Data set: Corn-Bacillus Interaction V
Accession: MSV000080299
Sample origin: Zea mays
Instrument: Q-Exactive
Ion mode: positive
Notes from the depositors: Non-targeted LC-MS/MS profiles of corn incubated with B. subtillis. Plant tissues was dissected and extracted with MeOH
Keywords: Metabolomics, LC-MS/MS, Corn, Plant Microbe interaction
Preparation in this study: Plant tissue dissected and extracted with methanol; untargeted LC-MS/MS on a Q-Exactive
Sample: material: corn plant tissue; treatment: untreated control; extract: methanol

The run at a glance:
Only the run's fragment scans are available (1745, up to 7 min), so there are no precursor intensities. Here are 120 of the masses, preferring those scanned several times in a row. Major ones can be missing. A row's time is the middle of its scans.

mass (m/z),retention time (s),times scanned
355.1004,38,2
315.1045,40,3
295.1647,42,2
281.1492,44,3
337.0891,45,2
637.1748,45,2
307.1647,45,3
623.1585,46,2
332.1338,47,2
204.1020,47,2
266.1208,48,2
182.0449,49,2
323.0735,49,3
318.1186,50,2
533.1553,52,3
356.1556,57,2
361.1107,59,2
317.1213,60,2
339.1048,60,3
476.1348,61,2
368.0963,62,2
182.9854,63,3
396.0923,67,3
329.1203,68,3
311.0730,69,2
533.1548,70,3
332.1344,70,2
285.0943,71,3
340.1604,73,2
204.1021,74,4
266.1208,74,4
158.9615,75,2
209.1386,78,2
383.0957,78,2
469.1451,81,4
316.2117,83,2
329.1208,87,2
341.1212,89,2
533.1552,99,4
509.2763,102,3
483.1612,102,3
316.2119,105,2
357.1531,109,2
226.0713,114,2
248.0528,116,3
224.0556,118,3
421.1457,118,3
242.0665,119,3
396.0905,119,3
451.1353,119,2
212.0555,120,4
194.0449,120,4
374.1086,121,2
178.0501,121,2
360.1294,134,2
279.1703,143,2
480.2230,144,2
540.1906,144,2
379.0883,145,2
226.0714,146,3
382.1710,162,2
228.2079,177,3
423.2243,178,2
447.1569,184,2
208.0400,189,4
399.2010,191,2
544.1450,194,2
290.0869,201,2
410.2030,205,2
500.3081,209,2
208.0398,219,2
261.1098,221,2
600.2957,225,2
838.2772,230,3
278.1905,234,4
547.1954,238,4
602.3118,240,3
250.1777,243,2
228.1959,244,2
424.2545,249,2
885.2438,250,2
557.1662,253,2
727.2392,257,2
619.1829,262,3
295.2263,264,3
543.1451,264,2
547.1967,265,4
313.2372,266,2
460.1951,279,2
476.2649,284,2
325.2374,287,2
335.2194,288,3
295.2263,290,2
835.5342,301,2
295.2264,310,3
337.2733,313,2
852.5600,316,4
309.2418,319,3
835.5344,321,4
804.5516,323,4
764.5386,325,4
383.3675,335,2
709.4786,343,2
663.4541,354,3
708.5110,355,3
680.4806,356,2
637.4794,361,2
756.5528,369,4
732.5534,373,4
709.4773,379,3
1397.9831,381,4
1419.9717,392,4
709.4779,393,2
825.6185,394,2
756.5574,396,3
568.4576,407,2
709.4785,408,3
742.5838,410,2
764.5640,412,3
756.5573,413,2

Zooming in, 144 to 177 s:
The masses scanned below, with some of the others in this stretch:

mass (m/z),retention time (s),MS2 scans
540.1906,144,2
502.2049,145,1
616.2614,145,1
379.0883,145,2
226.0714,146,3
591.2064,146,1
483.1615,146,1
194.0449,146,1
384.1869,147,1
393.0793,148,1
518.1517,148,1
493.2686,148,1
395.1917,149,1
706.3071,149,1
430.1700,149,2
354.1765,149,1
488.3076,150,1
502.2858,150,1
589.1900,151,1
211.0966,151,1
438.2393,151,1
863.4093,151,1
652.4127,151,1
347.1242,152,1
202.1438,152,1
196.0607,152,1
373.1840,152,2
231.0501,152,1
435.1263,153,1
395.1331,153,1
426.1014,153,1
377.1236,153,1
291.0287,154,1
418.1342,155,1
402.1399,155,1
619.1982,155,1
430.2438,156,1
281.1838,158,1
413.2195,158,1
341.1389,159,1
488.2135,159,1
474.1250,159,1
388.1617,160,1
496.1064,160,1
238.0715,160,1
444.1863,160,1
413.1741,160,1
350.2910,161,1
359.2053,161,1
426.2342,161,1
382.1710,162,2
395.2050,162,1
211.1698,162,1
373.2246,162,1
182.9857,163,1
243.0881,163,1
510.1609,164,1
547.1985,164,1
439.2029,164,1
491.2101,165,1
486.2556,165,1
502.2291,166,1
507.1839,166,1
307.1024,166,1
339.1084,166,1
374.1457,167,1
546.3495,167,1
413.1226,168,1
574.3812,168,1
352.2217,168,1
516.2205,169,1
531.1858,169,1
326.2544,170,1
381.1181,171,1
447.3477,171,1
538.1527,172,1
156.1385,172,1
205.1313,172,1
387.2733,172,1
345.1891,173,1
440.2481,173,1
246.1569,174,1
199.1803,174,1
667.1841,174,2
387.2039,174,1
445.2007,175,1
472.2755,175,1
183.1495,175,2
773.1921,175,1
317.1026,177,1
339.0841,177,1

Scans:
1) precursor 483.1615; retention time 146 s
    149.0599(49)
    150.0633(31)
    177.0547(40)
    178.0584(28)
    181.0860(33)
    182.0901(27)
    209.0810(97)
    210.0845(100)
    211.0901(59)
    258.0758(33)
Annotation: No confident formula. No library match.

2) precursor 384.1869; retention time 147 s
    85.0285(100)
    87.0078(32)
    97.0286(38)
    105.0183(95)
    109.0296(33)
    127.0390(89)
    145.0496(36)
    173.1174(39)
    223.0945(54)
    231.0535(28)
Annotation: Ion formula C15H30NO10+; adduct and structure open.
Peaks: 173.1174: C9H17O3+ | 145.0496: C6H9O4+ | 127.0390: C6H7O3+ | 105.0183: C3H5O4+ | 97.0286: C5H5O2+ | 87.0078: C3H3O3+ | 85.0285: C4H5O2+

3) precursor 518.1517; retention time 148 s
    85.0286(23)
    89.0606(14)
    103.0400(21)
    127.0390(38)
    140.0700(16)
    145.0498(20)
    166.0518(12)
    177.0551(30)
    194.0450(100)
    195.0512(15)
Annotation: Likely formula C21H27NO14 ([M+H]+, ion C21H28NO14+).
Peaks: 194.0450: C9H8NO4+ | 177.0551: C10H9O3+ | 145.0498: C6H9O4+ | 140.0700: C7H10NO2+ | 127.0390: C6H7O3+ | 89.0606: C4H9O2+ | 85.0286: C4H5O2+

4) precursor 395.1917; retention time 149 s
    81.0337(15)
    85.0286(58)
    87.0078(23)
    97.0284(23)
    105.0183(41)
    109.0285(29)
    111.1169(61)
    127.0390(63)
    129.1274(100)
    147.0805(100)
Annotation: Likely formula C17H30O10 ([M+H]+, ion C17H31O10+).
Peaks: 147.0805: C10H11O+ | 129.1274: C8H17O+ | 127.0390: C6H7O3+ | 111.1169: C8H15+ | 109.0285: C6H5O2+ | 105.0183: C3H5O4+ | 97.0284: C5H5O2+ | 87.0078: C3H3O3+ | 85.0286: C4H5O2+ | 81.0337: C5H5O+

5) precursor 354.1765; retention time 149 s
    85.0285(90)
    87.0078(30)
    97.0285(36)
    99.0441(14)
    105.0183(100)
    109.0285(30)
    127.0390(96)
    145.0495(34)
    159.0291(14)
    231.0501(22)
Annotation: Likely formula C14H24O9 ([M+NH4]+, ion C14H28NO9+).
Chance of each structure for C14H24O9 [M+NH4]+: CC(C)CCOC1OC(COC(=O)CC(=O)O)C(O)C(O)C1O (in silico) 0.07 | CCCCCOC1OC(COC(=O)CC(=O)O)C(O)C(O)C1O (in silico) 0.05 | other 0.88
Peaks: 159.0291: C6H7O5+ | 145.0495: C6H9O4+ | 127.0390: C6H7O3+ | 109.0285: C6H5O2+ | 105.0183: C3H5O4+ | 99.0441: C5H7O2+ | 97.0285: C5H5O2+ | 87.0078: C3H3O3+ | 85.0285: C4H5O2+

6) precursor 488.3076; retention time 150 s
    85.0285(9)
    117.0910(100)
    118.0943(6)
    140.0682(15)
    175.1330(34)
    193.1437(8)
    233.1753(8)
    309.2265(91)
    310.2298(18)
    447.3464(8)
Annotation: Likely formula C21H42O11 ([M+NH4]+, ion C21H46NO11+).
Chance of each structure for C21H42O11 [M+NH4]+: CC(O)COC(C)COC(C)COC(C)COC(C)COC1OC(CO)C(O)C(O)C1O (in silico) 0.07 | CC(CO)OCC(C)OCC(C)OCC(C)OCC(C)OC1OC(CO)C(O)C(O)C1O (in silico) 0.06 | other 0.87
Peaks: 309.2265: C15H33O6+ | 233.1753: C12H25O4+ | 193.1437: C9H21O4+ | 175.1330: C9H19O3+ | 117.0910: C6H13O2+ | 85.0285: C4H5O2+

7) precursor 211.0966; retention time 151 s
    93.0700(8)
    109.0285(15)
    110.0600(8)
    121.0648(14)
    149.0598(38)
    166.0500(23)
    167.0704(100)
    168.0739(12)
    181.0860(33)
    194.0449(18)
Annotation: Ion formula C11H15O4+; adduct and structure open.
Peaks: 181.0860: C10H13O3+ | 167.0704: C9H11O3+ | 149.0598: C9H9O2+ | 121.0648: C8H9O+ | 109.0285: C6H5O2+ | 93.0700: C7H9+

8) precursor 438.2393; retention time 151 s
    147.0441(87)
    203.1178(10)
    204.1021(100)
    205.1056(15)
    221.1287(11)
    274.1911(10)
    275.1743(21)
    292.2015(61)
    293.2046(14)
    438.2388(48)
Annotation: Putatively Dicoumaroyl Spermidine (C25H31N3O4, [M+H]+): O=C(C=Cc1ccc(O)cc1)NCCCCNCCCNC(=O)C=Cc1ccc(O)cc1.
Peaks: 438.2388: C25H32N3O4+ (precursor) | 292.2015: C16H26N3O2+ | 275.1743: C16H23N2O2+ | 274.1911: C16H24N3O+ | 221.1287: C12H17N2O2+ (*NCCCNC(=O)C=Cc1ccc(O)cc1) | 204.1021: C12H14NO2+ (*CCCNC(=O)C=Cc1ccc(O)cc1) | 203.1178: C12H15N2O+ | 147.0441: C9H7O2+ coumaroyl acylium

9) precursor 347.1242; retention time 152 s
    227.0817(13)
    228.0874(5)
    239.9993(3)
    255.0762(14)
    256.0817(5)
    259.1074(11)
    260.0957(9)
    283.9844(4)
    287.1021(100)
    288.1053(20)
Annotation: Likely formula C17H18N2O6 ([M+H]+, ion C17H19N2O6+).
Peaks: 287.1021: C15H15N2O4+ | 259.1074: C14H15N2O3+ | 255.0762: C14H11N2O3+ | 227.0817: C13H11N2O2+

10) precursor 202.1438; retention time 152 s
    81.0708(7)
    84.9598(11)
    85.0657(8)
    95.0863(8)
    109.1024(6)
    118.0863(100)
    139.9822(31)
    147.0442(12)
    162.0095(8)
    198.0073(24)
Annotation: Likely formula C10H19NO3 ([M+H]+, ion C10H20NO3+).
Peaks: 118.0863: C5H12NO2+ | 95.0863: C7H11+ | 85.0657: C5H9O+ | 81.0708: C6H9+

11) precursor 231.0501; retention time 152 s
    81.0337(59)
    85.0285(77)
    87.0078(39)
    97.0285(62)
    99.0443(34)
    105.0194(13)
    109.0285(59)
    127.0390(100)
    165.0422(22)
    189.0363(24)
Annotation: Ion formula C9H11O7+; adduct and structure open. May be an in-source fragment.
Peaks: 127.0390: C6H7O3+ | 109.0285: C6H5O2+ | 99.0443: C5H7O2+ | 97.0285: C5H5O2+ | 87.0078: C3H3O3+ | 85.0285: C4H5O2+ | 81.0337: C5H5O+

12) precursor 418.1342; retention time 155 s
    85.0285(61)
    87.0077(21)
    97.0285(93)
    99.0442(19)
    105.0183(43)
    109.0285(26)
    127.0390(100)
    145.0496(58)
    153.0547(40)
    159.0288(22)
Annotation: Likely formula C17H20O11 ([M+NH4]+, ion C17H24NO11+).
Chance of each structure for C17H20O11 [M+NH4]+: COC(=O)c1ccccc1OC1OC(COC(=O)CC(=O)O)C(O)C(O)C1O (in silico) 0.11 | other 0.89
Peaks: 159.0288: C6H7O5+ | 153.0547: C8H9O3+ | 145.0496: C6H9O4+ | 127.0390: C6H7O3+ | 109.0285: C6H5O2+ | 105.0183: C3H5O4+ | 99.0442: C5H7O2+ | 97.0285: C5H5O2+ | 87.0077: C3H3O3+ | 85.0285: C4H5O2+

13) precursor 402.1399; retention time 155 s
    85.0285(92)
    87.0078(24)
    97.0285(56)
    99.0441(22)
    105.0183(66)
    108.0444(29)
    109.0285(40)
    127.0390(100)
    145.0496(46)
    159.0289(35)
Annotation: Ion formula C17H24NO10+; adduct and structure open.
Peaks: 159.0289: C6H7O5+ | 145.0496: C6H9O4+ | 127.0390: C6H7O3+ | 109.0285: C6H5O2+ | 105.0183: C3H5O4+ | 99.0441: C5H7O2+ | 97.0285: C5H5O2+ | 87.0078: C3H3O3+ | 85.0285: C4H5O2+

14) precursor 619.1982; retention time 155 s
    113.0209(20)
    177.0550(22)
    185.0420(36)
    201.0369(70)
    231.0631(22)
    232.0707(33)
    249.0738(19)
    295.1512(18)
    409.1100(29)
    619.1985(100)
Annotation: Likely formula C28H36O14 ([M+Na]+, ion C28H36NaO14+).
Peaks: 619.1985: C28H36NaO14+ (precursor) | 409.1100: C17H22NaO10+ | 295.1512: C14H24NaO5+ | 249.0738: C11H14NaO5+ | 232.0707: C11H13NaO4+• | 231.0631: C11H12NaO4+ | 201.0369: C6H10NaO6+ | 185.0420: C6H10NaO5+ | 177.0550: C10H9O3+ | 113.0209: C3H6NaO3+

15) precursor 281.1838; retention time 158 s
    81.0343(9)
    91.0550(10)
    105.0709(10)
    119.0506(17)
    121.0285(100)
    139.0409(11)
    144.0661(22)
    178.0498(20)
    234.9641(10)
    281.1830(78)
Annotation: [M+Na]+ of C13H26N2O3; probably Leu-leu-ome, COC(=O)C(CC(C)C)NC(=O)C(N)CC(C)C or a near isomer. Another ion of the same compound would help confirm this.
Peaks: 281.1830: C13H26N2NaO3+ (precursor) | 144.0661: C6H10NO3+ | 121.0285: C7H5O2+ | 105.0709: C8H9+ | 91.0550: C7H7+ | 81.0343: C5H5O+

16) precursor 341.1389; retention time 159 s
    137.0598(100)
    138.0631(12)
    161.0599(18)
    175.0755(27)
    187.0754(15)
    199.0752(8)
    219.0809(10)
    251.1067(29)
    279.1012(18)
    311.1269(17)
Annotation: Ion formula C20H21O5+; adduct and structure open.
Chance of each structure for C20H22O6 [M+H-H2O]+: Dehydrodiconiferyl alcohol, COc1cc(C2Oc3c(OC)cc(C=CCO)cc3C2CO)ccc1O 0.09 | COc1cc(C2Oc3cc(C=CCO)cc(OC)c3C2CO)ccc1O 0.03 | other 0.88
Peaks: 311.1269: C19H19O4+ | 279.1012: C18H15O3+ | 251.1067: C17H15O2+ | 219.0809: C16H11O+ | 199.0752: C13H11O2+ | 187.0754: C12H11O2+ | 175.0755: C11H11O2+ | 161.0599: C10H9O2+ | 137.0598: C8H9O2+

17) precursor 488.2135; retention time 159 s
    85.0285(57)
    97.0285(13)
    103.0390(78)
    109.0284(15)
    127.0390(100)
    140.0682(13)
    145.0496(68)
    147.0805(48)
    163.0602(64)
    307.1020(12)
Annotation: Likely formula C22H30O11 ([M+NH4]+, ion C22H34NO11+).
Chance of each structure for C22H30O11 [M+NH4]+: C=CCc1ccc(OC2OC(COC(=O)CC(C)(O)CC(=O)O)C(O)C(O)C2O)c(OC)c1 (in silico) 0.15 | other 0.85
Peaks: 307.1020: C12H19O9+ | 163.0602: C6H11O5+ | 147.0805: C10H11O+ | 145.0496: C6H9O4+ | 127.0390: C6H7O3+ | 109.0284: C6H5O2+ | 103.0390: C4H7O3+ | 97.0285: C5H5O2+ | 85.0285: C4H5O2+

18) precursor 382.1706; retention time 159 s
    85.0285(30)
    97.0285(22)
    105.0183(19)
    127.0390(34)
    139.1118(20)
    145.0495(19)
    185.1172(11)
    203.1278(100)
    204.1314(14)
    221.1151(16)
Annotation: Likely formula C15H24O10 ([M+NH4]+, ion C15H28NO10+).
Peaks: 203.1278: C10H19O4+ | 185.1172: C10H17O3+ | 145.0495: C6H9O4+ | 139.1118: C9H15O+ | 127.0390: C6H7O3+ | 105.0183: C3H5O4+ | 97.0285: C5H5O2+ | 85.0285: C4H5O2+

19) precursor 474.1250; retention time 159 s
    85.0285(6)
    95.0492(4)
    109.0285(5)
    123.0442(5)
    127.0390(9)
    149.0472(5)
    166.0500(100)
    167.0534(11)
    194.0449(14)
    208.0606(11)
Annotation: Ion formula C19H24NO13+; adduct and structure open. Class: Organooxygen compounds.
Peaks: 208.0606: C10H10NO4+ | 194.0449: C9H8NO4+ | 166.0500: C8H8NO3+ | 127.0390: C6H7O3+ | 123.0442: C7H7O2+ | 109.0285: C6H5O2+ | 95.0492: C6H7O+ | 85.0285: C4H5O2+

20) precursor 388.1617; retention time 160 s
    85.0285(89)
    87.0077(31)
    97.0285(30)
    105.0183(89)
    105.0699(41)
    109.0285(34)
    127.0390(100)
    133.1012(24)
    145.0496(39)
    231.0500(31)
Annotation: Likely formula C17H22O9 ([M+NH4]+, ion C17H26NO9+).
Chance of each structure for C17H22O9 [M+NH4]+: O=C(O)CC(=O)OCC1OC(OCCc2ccccc2)C(O)C(O)C1O (in silico) 0.15 | other 0.85
Peaks: 231.0500: C9H11O7+ | 145.0496: C6H9O4+ | 133.1012: C10H13+ | 127.0390: C6H7O3+ | 109.0285: C6H5O2+ | 105.0699: C8H9+ | 105.0183: C3H5O4+ | 97.0285: C5H5O2+ | 87.0077: C3H3O3+ | 85.0285: C4H5O2+

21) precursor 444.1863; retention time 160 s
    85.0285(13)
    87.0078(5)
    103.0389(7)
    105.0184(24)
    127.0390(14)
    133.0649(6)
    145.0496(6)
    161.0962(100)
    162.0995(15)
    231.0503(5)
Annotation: Likely formula C20H26O10 ([M+NH4]+, ion C20H30NO10+).
Peaks: 231.0503: C9H11O7+ | 161.0962: C11H13O+ | 145.0496: C6H9O4+ | 133.0649: C9H9O+ | 127.0390: C6H7O3+ | 105.0184: C3H5O4+ | 103.0389: C4H7O3+ | 87.0078: C3H3O3+ | 85.0285: C4H5O2+

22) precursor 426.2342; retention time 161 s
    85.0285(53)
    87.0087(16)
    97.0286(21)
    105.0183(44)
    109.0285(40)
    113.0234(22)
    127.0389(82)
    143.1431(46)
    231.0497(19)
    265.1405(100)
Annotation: By mass alone: 143.1431 C9H19O+, 127.0389 C6H7O3+, 113.0234 C5H5O3+, 109.0285 C6H5O2+, 105.0183 C3H5O4+, 97.0286 C5H5O2+, 85.0285 C4H5O2+. No confident formula. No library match.

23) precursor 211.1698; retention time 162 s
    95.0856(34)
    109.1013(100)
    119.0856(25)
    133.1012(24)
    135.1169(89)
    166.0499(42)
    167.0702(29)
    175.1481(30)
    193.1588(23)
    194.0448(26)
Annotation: Likely formula C13H22O2 ([M+H]+, ion C13H23O2+).
Peaks: 193.1588: C13H21O+ | 175.1481: C13H19+ | 135.1169: C10H15+ | 133.1012: C10H13+ | 109.1013: C8H13+ | 95.0856: C7H11+

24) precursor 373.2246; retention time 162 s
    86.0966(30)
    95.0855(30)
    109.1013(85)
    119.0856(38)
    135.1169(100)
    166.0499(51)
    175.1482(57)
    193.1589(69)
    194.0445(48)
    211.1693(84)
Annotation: By mass alone: 135.1169 C10H15+, 119.0856 C9H11+, 109.1013 C8H13+, 95.0855 C7H11+, 86.0966 C5H12N+. Often a marker: 86.0966 (leucine or isoleucine immonium); isomers are possible. No confident formula. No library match.

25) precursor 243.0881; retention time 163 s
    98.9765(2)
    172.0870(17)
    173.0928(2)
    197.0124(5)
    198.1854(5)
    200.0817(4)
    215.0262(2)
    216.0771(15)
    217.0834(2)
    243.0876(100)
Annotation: lumichrome, Cc1cc2nc3[nH]c(=O)[nH]c(=O)c3nc2cc1C or a close isomer (C12H10N4O2, [M+H]+).
Chance of each structure for C12H10N4O2 [M+H]+: lumichrome, Cc1cc2nc3[nH]c(=O)[nH]c(=O)c3nc2cc1C 0.49 | Cc1cc2nc3[nH]c(=O)c(=O)[nH]c3nc2cc1C 0.03 | 1,8-dimethylbenzo[g]pteridine-2,4-dione, Cc1ccc2nc3c(=O)[nH]c(=O)n(C)c3nc2c1 0.03 | other 0.45
Peaks: 243.0876: C12H11N4O2+ (precursor) | 216.0771: C11H10N3O2+ | 200.0817: C11H10N3O+ | 172.0870: C10H10N3+

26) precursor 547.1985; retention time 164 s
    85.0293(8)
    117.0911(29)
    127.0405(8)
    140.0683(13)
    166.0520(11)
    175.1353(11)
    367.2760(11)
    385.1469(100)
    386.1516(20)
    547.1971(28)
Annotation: Mass differences fit C6H10O5 to 385.1469. By mass alone: 117.0911 C6H13O2+. No confident formula. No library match.

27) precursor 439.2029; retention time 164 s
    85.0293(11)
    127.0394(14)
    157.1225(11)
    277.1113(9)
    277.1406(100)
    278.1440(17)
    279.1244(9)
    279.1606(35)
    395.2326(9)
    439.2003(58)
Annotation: By mass alone: 157.1225 C9H17O2+, 127.0394 C6H7O3+. No confident formula. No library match.

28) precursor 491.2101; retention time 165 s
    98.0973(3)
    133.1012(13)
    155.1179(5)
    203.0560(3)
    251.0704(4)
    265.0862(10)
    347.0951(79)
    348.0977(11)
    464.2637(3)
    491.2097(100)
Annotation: [M+Na]+ of C20H36O12; a weak lead is Nonioside C, CCCCCCCC(=O)OC1OC(COC2OC(CO)C(O)C(O)C2O)C(O)C(O)C1O or something close to it. Class: Fatty Acyls.
Peaks: 491.2097: C20H36NaO12+ (precursor) | 347.0951: C12H20NaO10+ | 265.0862: C17H13O3+ | 251.0704: C16H11O3+ | 133.1012: C10H13+

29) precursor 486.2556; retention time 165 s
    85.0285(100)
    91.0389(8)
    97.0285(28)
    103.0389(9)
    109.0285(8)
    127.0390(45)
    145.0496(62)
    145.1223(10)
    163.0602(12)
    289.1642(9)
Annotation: Appears at about the same time as scan 28, and the two masses fit one molecule, C20H36O12, as [M+Na]+ there and [M+NH4]+ here. The ion is then C20H40NO12+.
Peaks: 289.1642: C14H25O6+ | 163.0602: C6H11O5+ | 145.1223: C8H17O2+ | 145.0496: C6H9O4+ | 127.0390: C6H7O3+ | 109.0285: C6H5O2+ | 103.0389: C4H7O3+ | 97.0285: C5H5O2+ | 91.0389: C3H7O3+ | 85.0285: C4H5O2+

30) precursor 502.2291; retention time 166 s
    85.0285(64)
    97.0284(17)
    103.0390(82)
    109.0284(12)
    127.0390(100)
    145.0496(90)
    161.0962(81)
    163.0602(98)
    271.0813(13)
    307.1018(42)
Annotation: Likely formula C23H32O11 ([M+NH4]+, ion C23H36NO11+).
Peaks: 307.1018: C12H19O9+ | 271.0813: C12H15O7+ | 163.0602: C6H11O5+ | 161.0962: C11H13O+ | 145.0496: C6H9O4+ | 127.0390: C6H7O3+ | 109.0284: C6H5O2+ | 103.0390: C4H7O3+ | 97.0284: C5H5O2+ | 85.0285: C4H5O2+

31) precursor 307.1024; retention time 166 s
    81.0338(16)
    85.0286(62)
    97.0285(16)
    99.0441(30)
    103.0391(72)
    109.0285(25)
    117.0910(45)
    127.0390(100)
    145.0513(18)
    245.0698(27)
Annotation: Ion formula C12H19O9+; adduct and structure open.
Peaks: 127.0390: C6H7O3+ | 117.0910: C6H13O2+ | 109.0285: C6H5O2+ | 103.0391: C4H7O3+ | 99.0441: C5H7O2+ | 97.0285: C5H5O2+ | 85.0286: C4H5O2+ | 81.0338: C5H5O+

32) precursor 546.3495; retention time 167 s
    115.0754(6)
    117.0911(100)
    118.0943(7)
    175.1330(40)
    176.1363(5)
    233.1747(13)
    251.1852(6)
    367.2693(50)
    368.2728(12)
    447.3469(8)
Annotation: Likely formula C24H48O12 ([M+NH4]+, ion C24H52NO12+).
Chance of each structure for C24H48O12 [M+NH4]+: CC(CO)OCC(C)OCC(C)OCC(C)OCC(C)OCC(C)OC1OC(CO)C(O)C(O)C1O (in silico) 0.08 | CC(O)COC(C)COC(C)COC(C)COC(C)COC(C)COC1OC(CO)C(O)C(O)C1O (in silico) 0.08 | other 0.84
Peaks: 367.2693: C18H39O7+ | 251.1852: C12H27O5+ | 233.1747: C12H25O4+ | 175.1330: C9H19O3+ | 117.0911: C6H13O2+ | 115.0754: C6H11O2+

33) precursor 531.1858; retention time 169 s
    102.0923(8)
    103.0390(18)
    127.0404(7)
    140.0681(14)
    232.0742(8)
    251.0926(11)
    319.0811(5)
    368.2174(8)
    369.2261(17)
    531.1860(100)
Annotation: By mass alone: 103.0390 C4H7O3+. No confident formula. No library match.

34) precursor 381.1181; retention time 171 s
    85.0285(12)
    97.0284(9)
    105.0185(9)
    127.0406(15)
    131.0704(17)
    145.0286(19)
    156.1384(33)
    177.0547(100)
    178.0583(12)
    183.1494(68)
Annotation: Ion formula probably C18H21O9+.
Peaks: 177.0547: C10H9O3+ | 145.0286: C9H5O2+ | 131.0704: C6H11O3+ | 105.0185: C3H5O4+ | 97.0284: C5H5O2+ | 85.0285: C4H5O2+

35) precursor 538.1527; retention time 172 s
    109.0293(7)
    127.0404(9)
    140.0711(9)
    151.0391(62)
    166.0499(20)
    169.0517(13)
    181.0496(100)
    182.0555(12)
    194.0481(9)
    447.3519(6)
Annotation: Likely formula C24H27NO13 ([M+H]+, ion C24H28NO13+).
Peaks: 181.0496: C9H9O4+ | 169.0517: C11H7NO+• | 166.0499: C8H8NO3+ | 151.0391: C8H7O3+ | 140.0711: C7H10NO2+ | 109.0293: C6H5O2+

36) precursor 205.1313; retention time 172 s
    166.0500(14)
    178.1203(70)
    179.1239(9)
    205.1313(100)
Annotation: Ion formula C10H18N2NaO+; adduct and structure open.
Peaks: 205.1313: C10H18N2NaO+ (precursor) | 178.1203: C9H17NNaO+

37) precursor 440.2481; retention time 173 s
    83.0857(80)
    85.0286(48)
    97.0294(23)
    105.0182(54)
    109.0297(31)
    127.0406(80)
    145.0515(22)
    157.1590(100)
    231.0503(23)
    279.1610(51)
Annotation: By mass alone: 157.1590 C10H21O+, 105.0182 C3H5O4+, 85.0286 C4H5O2+, 83.0857 C6H11+. No confident formula. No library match.

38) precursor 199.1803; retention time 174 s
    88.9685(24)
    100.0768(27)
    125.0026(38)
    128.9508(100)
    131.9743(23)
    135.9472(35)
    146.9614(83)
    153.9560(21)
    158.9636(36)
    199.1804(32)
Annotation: Ion formula probably C11H23N2O+. This spectrum alone may not be enough to confirm it. Much of the strong signal is not assigned to this ion.

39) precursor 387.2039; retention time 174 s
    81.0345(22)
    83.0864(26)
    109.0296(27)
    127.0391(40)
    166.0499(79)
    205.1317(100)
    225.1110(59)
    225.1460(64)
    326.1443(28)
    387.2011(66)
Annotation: Ion formula probably C19H31O8+. A better scan would help confirm this.

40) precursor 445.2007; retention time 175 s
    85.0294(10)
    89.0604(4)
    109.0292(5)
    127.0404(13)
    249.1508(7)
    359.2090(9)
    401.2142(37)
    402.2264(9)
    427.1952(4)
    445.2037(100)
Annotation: By mass alone: 89.0604 C4H9O2+. No confident formula. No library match.

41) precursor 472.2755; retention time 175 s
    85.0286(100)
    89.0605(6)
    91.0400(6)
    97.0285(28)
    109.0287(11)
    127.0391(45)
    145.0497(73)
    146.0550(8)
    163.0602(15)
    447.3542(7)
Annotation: Likely formula C20H38O11 ([M+NH4]+, ion C20H42NO11+). Class: Fatty Acyls.
Chance of each structure for C20H38O11 [M+NH4]+: CCCCCCCCOC1OC(CO)C(OC2OC(CO)C(O)C(O)C2O)C(O)C1O 0.18 | other 0.82
Peaks: 163.0602: C6H11O5+ | 145.0497: C6H9O4+ | 127.0391: C6H7O3+ | 109.0287: C6H5O2+ | 97.0285: C5H5O2+ | 91.0400: C3H7O3+ | 89.0605: C4H9O2+ | 85.0286: C4H5O2+

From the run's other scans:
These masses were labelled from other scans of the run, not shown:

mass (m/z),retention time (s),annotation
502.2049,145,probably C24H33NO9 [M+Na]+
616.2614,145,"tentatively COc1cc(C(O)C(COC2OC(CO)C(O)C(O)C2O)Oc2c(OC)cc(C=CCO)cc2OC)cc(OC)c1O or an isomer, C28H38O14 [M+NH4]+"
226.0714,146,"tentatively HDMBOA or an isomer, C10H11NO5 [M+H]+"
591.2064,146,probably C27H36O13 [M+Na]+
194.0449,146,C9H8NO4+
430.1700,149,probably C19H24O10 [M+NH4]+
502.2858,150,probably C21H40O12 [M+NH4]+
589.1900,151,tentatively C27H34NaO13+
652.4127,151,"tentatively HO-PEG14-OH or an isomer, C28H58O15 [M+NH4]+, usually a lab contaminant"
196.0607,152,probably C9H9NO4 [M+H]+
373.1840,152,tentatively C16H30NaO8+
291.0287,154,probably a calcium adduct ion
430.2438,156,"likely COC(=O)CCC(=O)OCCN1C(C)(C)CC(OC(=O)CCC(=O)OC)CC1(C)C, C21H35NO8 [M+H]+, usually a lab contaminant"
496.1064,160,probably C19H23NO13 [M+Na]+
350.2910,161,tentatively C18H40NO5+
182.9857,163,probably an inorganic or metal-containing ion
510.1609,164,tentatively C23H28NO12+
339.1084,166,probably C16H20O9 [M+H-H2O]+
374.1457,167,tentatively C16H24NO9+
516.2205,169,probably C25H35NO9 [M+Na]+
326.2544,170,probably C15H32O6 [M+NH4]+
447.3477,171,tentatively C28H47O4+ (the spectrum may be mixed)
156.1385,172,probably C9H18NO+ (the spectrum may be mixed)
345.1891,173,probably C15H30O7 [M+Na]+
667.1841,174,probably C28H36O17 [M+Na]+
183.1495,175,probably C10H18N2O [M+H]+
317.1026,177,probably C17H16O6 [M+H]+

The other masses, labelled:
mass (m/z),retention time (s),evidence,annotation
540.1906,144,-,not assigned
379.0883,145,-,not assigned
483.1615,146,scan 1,not assigned
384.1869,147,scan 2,C15H30NO10+
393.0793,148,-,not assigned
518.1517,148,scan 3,probably C21H27NO14 [M+H]+
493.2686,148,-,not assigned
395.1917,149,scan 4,probably C17H30O10 [M+H]+
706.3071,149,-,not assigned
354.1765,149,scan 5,probably C14H24O9 [M+NH4]+
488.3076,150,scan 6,probably C21H42O11 [M+NH4]+
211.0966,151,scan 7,C11H15O4+
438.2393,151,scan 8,"putatively Dicoumaroyl Spermidine, C25H31N3O4 [M+H]+"
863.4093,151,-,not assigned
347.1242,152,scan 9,probably C17H18N2O6 [M+H]+
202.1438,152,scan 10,probably C10H19NO3 [M+H]+
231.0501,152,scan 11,C9H11O7+
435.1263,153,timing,probably [M+Na]+ of the molecule that gives 430.1700 (C19H24O10)
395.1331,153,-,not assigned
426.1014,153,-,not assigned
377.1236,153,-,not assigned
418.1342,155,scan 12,probably C17H20O11 [M+NH4]+
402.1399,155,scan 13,C17H24NO10+
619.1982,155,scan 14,probably C28H36O14 [M+Na]+
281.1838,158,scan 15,"likely Leu-leu-ome or an isomer, C13H26N2O3 [M+Na]+"
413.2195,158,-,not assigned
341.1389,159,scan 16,C20H21O5+
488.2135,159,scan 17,probably C22H30O11 [M+NH4]+
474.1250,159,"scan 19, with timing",probably [M+H]+ of the molecule that gives 496.1064 (C19H23NO13)
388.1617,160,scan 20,probably C17H22O9 [M+NH4]+
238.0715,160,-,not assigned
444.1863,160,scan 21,probably C20H26O10 [M+NH4]+
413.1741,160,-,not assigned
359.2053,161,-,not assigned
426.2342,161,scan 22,not assigned
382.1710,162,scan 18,probably C15H24O10 [M+NH4]+
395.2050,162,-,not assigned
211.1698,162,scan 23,probably C13H22O2 [M+H]+
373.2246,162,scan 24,not assigned
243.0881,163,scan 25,"lumichrome or an isomer, C12H10N4O2 [M+H]+"
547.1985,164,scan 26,not assigned
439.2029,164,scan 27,not assigned
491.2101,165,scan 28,"tentatively Nonioside C or an isomer, C20H36O12 [M+Na]+"
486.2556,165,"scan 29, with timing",probably [M+NH4]+ of the molecule that gives 491.2101 (tentatively Nonioside C or an isomer)
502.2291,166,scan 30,probably C23H32O11 [M+NH4]+
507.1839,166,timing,probably [M+K]+ of the molecule that gives 491.2101 (tentatively Nonioside C or an isomer)
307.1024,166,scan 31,C12H19O9+
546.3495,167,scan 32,probably C24H48O12 [M+NH4]+
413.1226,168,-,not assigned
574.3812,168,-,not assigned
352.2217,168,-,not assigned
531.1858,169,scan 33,not assigned
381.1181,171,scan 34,tentatively C18H21O9+
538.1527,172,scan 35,probably C24H27NO13 [M+H]+
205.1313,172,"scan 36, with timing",probably [M+Na]+ of the molecule that gives 183.1495 (C10H18N2O)
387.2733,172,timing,probably [2M+Na]+ of the molecule that gives 183.1495 (C10H18N2O)
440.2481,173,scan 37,not assigned
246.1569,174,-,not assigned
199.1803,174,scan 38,tentatively C11H23N2O+ (the spectrum may be mixed)
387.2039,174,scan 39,tentatively C19H31O8+
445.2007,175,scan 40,not assigned
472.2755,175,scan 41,probably C20H38O11 [M+NH4]+
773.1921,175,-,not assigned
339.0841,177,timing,probably [M+Na]+ of the molecule that gives 317.1026 (C17H16O6)

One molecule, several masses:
- At 149 s, 2 masses probably come from one molecule, C19H24O10: 430.1700 [M+NH4]+ and 435.1263 [M+Na]+.
- At 160 s, 2 masses probably come from one molecule, C19H23NO13: 496.1064 [M+Na]+ and 474.1250 [M+H]+.
- At 165 s, 3 masses probably come from one molecule, tentatively Nonioside C or an isomer (C20H36O12): 491.2101 [M+Na]+, 486.2556 [M+NH4]+ and 507.1839 [M+K]+.
- At 175 s, 3 masses probably come from one molecule, C10H18N2O: 183.1495 [M+H]+, 205.1313 [M+Na]+ and 387.2733 [2M+Na]+.
- At 177 s, 2 masses probably come from one molecule, C17H16O6: 317.1026 [M+H]+ and 339.0841 [M+Na]+.